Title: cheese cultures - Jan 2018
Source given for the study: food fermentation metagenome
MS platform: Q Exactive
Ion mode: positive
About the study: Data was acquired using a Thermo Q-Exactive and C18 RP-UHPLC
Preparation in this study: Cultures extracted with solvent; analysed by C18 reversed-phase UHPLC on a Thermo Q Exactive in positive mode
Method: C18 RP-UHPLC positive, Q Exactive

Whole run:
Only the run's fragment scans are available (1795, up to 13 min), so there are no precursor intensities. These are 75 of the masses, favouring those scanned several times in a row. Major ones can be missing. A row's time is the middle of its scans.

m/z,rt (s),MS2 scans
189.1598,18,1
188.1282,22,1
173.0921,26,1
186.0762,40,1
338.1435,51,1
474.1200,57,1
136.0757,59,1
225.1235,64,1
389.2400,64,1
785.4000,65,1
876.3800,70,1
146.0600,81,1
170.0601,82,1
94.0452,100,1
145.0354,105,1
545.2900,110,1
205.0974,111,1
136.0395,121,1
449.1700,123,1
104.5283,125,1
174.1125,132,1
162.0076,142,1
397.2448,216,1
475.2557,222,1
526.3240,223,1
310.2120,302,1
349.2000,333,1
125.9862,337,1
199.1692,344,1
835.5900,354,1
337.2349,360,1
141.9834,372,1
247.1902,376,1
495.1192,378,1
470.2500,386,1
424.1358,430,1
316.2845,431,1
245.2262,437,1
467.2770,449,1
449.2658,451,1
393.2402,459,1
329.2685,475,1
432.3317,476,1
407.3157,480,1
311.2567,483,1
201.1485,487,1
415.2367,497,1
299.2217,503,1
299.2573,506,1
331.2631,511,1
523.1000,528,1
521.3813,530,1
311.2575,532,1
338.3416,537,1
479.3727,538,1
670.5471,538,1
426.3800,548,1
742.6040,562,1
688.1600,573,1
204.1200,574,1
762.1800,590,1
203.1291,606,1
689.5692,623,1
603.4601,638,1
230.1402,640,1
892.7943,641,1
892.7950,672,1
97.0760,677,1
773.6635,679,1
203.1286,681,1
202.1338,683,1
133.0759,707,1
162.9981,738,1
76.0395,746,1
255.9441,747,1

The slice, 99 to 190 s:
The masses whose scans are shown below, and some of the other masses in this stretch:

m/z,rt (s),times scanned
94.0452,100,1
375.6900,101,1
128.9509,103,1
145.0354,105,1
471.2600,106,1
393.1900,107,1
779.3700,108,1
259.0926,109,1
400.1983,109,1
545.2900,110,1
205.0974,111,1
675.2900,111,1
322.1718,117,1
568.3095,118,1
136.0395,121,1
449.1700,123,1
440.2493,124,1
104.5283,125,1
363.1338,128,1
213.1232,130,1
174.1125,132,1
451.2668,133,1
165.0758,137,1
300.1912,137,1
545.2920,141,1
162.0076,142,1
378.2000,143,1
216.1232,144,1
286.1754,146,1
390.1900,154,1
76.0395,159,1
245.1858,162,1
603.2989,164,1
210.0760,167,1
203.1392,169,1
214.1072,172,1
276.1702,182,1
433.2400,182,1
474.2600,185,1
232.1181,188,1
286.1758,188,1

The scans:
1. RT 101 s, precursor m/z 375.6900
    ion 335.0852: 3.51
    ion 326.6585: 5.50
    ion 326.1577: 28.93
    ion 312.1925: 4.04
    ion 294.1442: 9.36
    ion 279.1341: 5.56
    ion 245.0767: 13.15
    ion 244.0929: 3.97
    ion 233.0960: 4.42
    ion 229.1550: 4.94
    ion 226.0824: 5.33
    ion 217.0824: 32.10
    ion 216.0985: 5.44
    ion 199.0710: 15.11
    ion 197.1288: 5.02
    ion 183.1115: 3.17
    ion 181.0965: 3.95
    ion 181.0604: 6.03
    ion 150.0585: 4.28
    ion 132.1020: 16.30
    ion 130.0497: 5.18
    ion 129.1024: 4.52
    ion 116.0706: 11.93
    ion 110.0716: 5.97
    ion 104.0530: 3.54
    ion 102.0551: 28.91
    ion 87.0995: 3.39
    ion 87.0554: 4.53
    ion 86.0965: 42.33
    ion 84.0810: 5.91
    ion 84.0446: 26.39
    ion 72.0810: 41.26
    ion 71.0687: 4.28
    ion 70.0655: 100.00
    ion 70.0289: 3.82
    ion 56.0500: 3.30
By mass alone: 132.1020 C6H14NO2+, 130.0497 C5H8NO3+, 116.0706 C5H10NO2+, 102.0551 C4H8NO2+, 86.0965 C5H12N+, 84.0810 C5H10N+, 84.0446 C4H6NO+, 72.0810 C4H10N+, 70.0655 C4H8N+. Possible markers: 86.0965 (leucine or isoleucine immonium), 84.0446 (glutamate or glutamine fragment), 70.0655 (proline immonium). Formula: undetermined. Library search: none.

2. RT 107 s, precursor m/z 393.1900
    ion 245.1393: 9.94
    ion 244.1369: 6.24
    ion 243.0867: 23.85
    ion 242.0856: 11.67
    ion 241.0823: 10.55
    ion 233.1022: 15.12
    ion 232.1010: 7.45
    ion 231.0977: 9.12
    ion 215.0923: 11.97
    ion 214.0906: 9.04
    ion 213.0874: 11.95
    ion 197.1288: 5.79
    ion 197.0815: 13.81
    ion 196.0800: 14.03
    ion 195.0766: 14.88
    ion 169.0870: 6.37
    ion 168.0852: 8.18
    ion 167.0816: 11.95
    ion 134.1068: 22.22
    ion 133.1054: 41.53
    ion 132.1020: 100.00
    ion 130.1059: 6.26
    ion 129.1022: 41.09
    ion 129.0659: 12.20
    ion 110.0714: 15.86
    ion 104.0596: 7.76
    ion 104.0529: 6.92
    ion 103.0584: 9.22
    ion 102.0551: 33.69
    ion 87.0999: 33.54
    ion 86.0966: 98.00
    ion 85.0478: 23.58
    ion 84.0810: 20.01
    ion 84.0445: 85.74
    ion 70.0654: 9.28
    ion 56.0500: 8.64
By mass alone: 167.0816 C8H11N2O2+, 132.1020 C6H14NO2+, 129.1022 C6H13N2O+, 129.0659 C5H9N2O2+, 110.0714 C5H8N3+, 102.0551 C4H8NO2+, 86.0966 C5H12N+, 84.0810 C5H10N+, 84.0445 C4H6NO+, 70.0654 C4H8N+, 56.0500 C3H6N+. Possible markers: 110.0714 (histidine immonium), 86.0966 (leucine or isoleucine immonium), 84.0810 (lysine or pipecolate immonium). Formula: undetermined. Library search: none.

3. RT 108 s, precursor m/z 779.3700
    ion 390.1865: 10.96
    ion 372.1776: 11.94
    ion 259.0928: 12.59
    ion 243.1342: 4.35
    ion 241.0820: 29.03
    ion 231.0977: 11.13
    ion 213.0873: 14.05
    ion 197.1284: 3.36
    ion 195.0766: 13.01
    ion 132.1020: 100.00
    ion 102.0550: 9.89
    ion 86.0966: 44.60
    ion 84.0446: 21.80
By mass alone: 132.1020 C6H14NO2+, 102.0550 C4H8NO2+, 86.0966 C5H12N+, 84.0446 C4H6NO+. Possible markers: 86.0966 (leucine or isoleucine immonium), 84.0446 (glutamate or glutamine fragment). Formula: undetermined. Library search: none.

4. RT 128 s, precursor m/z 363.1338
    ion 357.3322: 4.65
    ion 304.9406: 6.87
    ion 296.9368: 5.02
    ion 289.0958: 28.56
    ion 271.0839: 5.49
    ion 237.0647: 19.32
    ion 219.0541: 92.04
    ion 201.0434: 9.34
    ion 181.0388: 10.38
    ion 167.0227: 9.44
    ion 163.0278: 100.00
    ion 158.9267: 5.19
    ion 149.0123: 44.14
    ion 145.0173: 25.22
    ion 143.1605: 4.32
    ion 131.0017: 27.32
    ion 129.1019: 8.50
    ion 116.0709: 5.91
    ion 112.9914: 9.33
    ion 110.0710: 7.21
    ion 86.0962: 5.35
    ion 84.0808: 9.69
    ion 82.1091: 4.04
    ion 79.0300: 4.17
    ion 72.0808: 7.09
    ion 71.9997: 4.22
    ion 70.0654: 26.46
By mass alone: 116.0709 C5H10NO2+, 110.0710 C5H8N3+, 86.0962 C5H12N+, 84.0808 C5H10N+, 72.0808 C4H10N+, 70.0654 C4H8N+. Possible markers: 70.0654 (proline immonium). Formula: undetermined. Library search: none.

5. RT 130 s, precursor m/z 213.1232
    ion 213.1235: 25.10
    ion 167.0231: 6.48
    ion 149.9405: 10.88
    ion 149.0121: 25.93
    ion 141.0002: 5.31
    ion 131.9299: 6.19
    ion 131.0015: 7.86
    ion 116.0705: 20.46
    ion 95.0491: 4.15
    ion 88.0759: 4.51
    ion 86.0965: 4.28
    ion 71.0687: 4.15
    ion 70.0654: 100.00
Ion C10H17N2O3+, likely [M+H]+ of C10H16N2O3; structure open. The call may need more than this one scan. (p = 0.70).
Possible structures for C10H16N2O3 [M+H]+ (probability):
  Pro-Pro, O=C(O)C1CCCN1C(=O)C1CCCN1, p=0.35
  other, p=0.65
Peaks:
  213.1235 precursor
  116.0705 C5H10NO2+ (C5H7NO lost)
  95.0491 C6H7O+
  88.0759 C4H10NO+
  86.0965 C5H12N+
  70.0654 C4H8N+

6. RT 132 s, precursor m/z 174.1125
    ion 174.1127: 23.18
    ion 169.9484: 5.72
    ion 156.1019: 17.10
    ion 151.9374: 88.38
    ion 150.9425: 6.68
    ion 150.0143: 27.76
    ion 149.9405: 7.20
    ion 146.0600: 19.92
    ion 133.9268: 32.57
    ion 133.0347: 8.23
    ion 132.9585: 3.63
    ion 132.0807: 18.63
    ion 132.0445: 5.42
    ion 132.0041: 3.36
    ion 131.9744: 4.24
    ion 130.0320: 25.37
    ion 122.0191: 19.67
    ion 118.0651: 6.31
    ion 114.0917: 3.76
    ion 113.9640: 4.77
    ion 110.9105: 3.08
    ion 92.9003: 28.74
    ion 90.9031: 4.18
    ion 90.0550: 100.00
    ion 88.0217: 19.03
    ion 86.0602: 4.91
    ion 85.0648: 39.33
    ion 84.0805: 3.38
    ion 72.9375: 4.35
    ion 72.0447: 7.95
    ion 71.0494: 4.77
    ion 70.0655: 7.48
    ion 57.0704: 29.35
Ion C8H16NO3+, likely [M+H]+ of C8H15NO3; structure open.

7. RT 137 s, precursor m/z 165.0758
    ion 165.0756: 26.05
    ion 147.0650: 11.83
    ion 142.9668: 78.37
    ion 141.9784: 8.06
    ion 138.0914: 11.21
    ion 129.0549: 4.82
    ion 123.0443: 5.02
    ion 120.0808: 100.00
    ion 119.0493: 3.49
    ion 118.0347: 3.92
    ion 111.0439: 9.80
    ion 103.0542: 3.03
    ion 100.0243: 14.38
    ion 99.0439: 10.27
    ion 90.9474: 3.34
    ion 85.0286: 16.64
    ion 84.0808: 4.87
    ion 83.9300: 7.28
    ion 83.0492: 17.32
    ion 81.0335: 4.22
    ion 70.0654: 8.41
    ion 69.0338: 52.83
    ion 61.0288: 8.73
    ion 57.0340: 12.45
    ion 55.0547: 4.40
Losses from the precursor: H2O to 147.0650. By mass alone: 99.0439 C5H7O2+, 70.0654 C4H8N+, 61.0288 C2H5O2+, 57.0340 C3H5O+. Formula: undetermined. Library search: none.

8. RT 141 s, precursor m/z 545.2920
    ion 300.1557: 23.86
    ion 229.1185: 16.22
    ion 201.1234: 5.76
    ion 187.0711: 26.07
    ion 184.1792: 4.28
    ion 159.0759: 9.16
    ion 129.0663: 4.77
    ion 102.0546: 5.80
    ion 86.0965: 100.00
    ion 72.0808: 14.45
By mass alone: 159.0759 C6H11N2O3+, 102.0546 C4H8NO2+, 86.0965 C5H12N+, 72.0808 C4H10N+. Possible markers: 86.0965 (leucine or isoleucine immonium). Formula: undetermined. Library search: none.

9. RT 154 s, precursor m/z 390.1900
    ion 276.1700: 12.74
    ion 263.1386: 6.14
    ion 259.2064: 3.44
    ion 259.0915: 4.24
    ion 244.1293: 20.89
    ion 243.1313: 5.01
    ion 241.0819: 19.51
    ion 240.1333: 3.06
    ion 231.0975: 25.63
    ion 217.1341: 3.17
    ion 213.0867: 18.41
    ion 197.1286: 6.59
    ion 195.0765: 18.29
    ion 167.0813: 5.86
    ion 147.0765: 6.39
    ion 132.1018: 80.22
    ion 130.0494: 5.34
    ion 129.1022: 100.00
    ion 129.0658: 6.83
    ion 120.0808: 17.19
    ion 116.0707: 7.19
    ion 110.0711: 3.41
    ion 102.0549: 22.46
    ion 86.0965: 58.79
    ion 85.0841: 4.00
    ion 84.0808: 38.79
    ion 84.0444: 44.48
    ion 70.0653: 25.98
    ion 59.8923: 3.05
By mass alone: 147.0765 C5H11N2O3+, 132.1018 C6H14NO2+, 130.0494 C5H8NO3+, 129.1022 C6H13N2O+, 129.0658 C5H9N2O2+, 120.0808 C8H10N+, 116.0707 C5H10NO2+, 102.0549 C4H8NO2+, 86.0965 C5H12N+, 84.0808 C5H10N+, 84.0444 C4H6NO+, 70.0653 C4H8N+. Possible markers: 120.0808 (phenylalanine immonium), 86.0965 (leucine or isoleucine immonium), 84.0808 (lysine or pipecolate immonium). Formula: undetermined. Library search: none.

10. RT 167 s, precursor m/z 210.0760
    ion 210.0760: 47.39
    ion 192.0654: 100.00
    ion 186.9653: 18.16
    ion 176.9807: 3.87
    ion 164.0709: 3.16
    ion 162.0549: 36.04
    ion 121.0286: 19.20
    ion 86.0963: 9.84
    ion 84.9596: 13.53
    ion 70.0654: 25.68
Ion formula C10H12NO4+; adduct and structure open. (p = 1.00).
Peaks:
  210.0760 precursor
  192.0654 C10H10NO3+ (H2O lost)
  162.0549 C9H8NO2+ (CH4O2 lost)
  121.0286 C7H5O2+ (C3H7NO2 lost)
  70.0654 C4H8N+

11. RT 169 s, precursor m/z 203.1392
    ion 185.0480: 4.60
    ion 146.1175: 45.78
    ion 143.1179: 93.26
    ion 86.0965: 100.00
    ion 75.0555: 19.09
Ion formula C9H19N2O3+; adduct and structure open. (p = 1.00). Class: Carboxylic acids and derivatives.
Peaks:
  146.1175 C7H16NO2+ (C2H3NO lost)
  143.1179 C7H15N2O+ (C2H4O2 lost)
  86.0965 C5H12N+
  75.0555 C2H7N2O+

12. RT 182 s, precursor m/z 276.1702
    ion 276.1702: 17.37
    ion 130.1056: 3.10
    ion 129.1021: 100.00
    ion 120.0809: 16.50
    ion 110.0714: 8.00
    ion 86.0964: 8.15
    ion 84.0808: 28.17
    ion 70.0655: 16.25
Ion formula probably C15H22N3O2+. (p = 0.60). Class: Carboxylic acids and derivatives.
Possible structures for C15H23N3O3 [M+H-H2O]+ (probability):
  phenylalanyllysine, NCCCCC(NC(=O)C(N)Cc1ccccc1)C(=O)O, p=0.07
  Lysylphenylalanine, NCCCCC(N)C(=O)NC(Cc1ccccc1)C(=O)O, p=0.05
  other, p=0.88
Peaks:
  276.1702 precursor
  129.1021 C6H13N2O+
  120.0809 C8H10N+
  110.0714 C5H8N3+
  86.0964 C5H12N+
  84.0808 C5H10N+
  70.0655 C4H8N+

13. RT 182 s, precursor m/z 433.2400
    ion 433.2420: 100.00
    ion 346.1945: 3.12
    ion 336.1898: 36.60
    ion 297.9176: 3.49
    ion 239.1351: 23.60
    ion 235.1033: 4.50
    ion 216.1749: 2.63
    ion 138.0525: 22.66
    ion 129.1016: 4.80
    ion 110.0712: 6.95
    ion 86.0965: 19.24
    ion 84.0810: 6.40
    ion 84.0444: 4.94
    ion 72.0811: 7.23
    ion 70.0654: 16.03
Ion C20H34N4NaO5+, likely [M+Na]+ of C20H34N4O5; structure open. (p = 0.94).
Possible structures for C20H34N4O5 [M+Na]+ (probability):
  CC(C)C(N)C(=O)NC(C(=O)N1CCCC1C(=O)N1CCCC1C(=O)O)C(C)C, p=0.34
  other, p=0.66
Peaks:
  433.2420 precursor
  336.1898 C15H27N3NaO4+ (C5H7NO lost)
  239.1351 C7H19N4O5+
  235.1033 C7H15N4O5+
  216.1749 C15H22N+
  138.0525 C5H9NNaO2+
  129.1016 C6H13N2O+
  110.0712 C5H8N3+
  86.0965 C5H12N+
  84.0810 C5H10N+
  84.0444 C4H6NO+
  72.0811 C4H10N+
  70.0654 C4H8N+

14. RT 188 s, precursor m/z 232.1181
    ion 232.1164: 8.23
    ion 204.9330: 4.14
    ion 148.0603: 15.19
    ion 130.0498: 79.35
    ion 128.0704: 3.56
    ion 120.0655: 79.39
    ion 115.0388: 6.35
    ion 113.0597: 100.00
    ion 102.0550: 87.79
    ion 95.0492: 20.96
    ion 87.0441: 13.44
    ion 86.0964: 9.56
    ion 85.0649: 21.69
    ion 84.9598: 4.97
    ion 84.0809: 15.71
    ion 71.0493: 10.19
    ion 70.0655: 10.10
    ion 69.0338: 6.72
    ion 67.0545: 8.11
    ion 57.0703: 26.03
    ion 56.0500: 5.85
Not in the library, but it fragments like Thr-C5:0 (CCCCC(=O)NC(C(=O)O)C(C)O) offset by +27.9949 = +CO. Likely C10H17NO5, observed as [M+H]+. Treat the relationship as a lead only.
Peaks:
  232.1164 precursor
  148.0603 C5H10NO4+ (C5H8O lost)
  130.0498 C5H8NO3+
  120.0655 C4H10NO3+
  113.0597 C6H9O2+
  102.0550 C4H8NO2+
  85.0649 C5H9O+
  57.0703 C4H9+
  56.0500 C3H6N+

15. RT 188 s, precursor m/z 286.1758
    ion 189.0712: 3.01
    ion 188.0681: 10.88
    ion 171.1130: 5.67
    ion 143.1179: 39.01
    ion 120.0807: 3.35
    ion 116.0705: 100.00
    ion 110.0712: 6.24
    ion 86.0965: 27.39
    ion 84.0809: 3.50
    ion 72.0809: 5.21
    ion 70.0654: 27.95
Ion C13H24N3O4+, likely [M+H]+ of C13H23N3O4; structure open. (p = 0.98). Class: Carboxylic acids and derivatives.
Possible structures for C13H23N3O4 [M+H]+ (probability):
  Ala-Val-Pro, CC(N)C(=O)NC(C(=O)N1CCCC1C(=O)O)C(C)C, p=0.51
  Val-Ala-Pro, CC(NC(=O)C(N)C(C)C)C(=O)N1CCCC1C(=O)O, p=0.04
  CC(C)CC(N)C(=O)NCC(=O)N1CCCC1C(=O)O, p=0.04
  other, p=0.41
Peaks:
  171.1130 C8H15N2O2+
  143.1179 C7H15N2O+
  116.0705 C5H10NO2+
  110.0712 C5H8N3+
  86.0965 C5H12N+
  72.0809 C4H10N+
  70.0654 C4H8N+

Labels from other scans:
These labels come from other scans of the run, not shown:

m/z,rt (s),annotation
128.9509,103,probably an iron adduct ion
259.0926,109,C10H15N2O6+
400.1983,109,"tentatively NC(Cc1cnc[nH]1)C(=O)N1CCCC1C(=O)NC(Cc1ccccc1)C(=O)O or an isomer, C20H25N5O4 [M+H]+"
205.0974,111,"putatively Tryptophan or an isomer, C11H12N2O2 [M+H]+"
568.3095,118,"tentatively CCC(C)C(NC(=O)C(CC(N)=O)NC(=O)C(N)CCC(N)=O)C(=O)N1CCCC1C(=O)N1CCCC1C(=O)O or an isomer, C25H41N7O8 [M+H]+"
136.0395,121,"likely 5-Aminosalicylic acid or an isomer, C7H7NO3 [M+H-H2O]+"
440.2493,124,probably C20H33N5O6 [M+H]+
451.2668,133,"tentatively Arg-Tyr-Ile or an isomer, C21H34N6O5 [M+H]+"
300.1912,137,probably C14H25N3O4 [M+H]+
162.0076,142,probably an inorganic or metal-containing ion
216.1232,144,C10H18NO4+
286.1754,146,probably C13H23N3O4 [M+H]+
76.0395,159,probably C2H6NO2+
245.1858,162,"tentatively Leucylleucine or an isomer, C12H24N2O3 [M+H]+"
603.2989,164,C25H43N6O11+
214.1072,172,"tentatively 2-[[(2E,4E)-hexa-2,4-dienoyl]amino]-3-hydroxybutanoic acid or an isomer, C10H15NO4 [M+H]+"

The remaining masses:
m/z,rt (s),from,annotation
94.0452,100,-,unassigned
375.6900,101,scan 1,unassigned
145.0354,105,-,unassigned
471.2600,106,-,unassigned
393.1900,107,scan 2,unassigned
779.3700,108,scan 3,unassigned
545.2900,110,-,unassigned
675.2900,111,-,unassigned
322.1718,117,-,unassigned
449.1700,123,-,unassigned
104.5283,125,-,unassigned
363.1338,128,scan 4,unassigned
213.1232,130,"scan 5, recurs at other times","probably C10H16N2O3 [M+H]+ (perhaps background, or a peak's tail)"
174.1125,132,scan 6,probably C8H15NO3 [M+H]+
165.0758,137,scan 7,unassigned
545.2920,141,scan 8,unassigned
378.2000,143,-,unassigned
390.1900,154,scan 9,unassigned
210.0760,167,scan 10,C10H12NO4+
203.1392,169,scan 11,C9H19N2O3+
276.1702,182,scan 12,tentatively C15H22N3O2+
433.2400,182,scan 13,probably C20H34N4O5 [M+Na]+
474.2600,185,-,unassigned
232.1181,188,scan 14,probably C10H17NO5 [M+H]+
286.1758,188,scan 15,probably C13H23N3O4 [M+H]+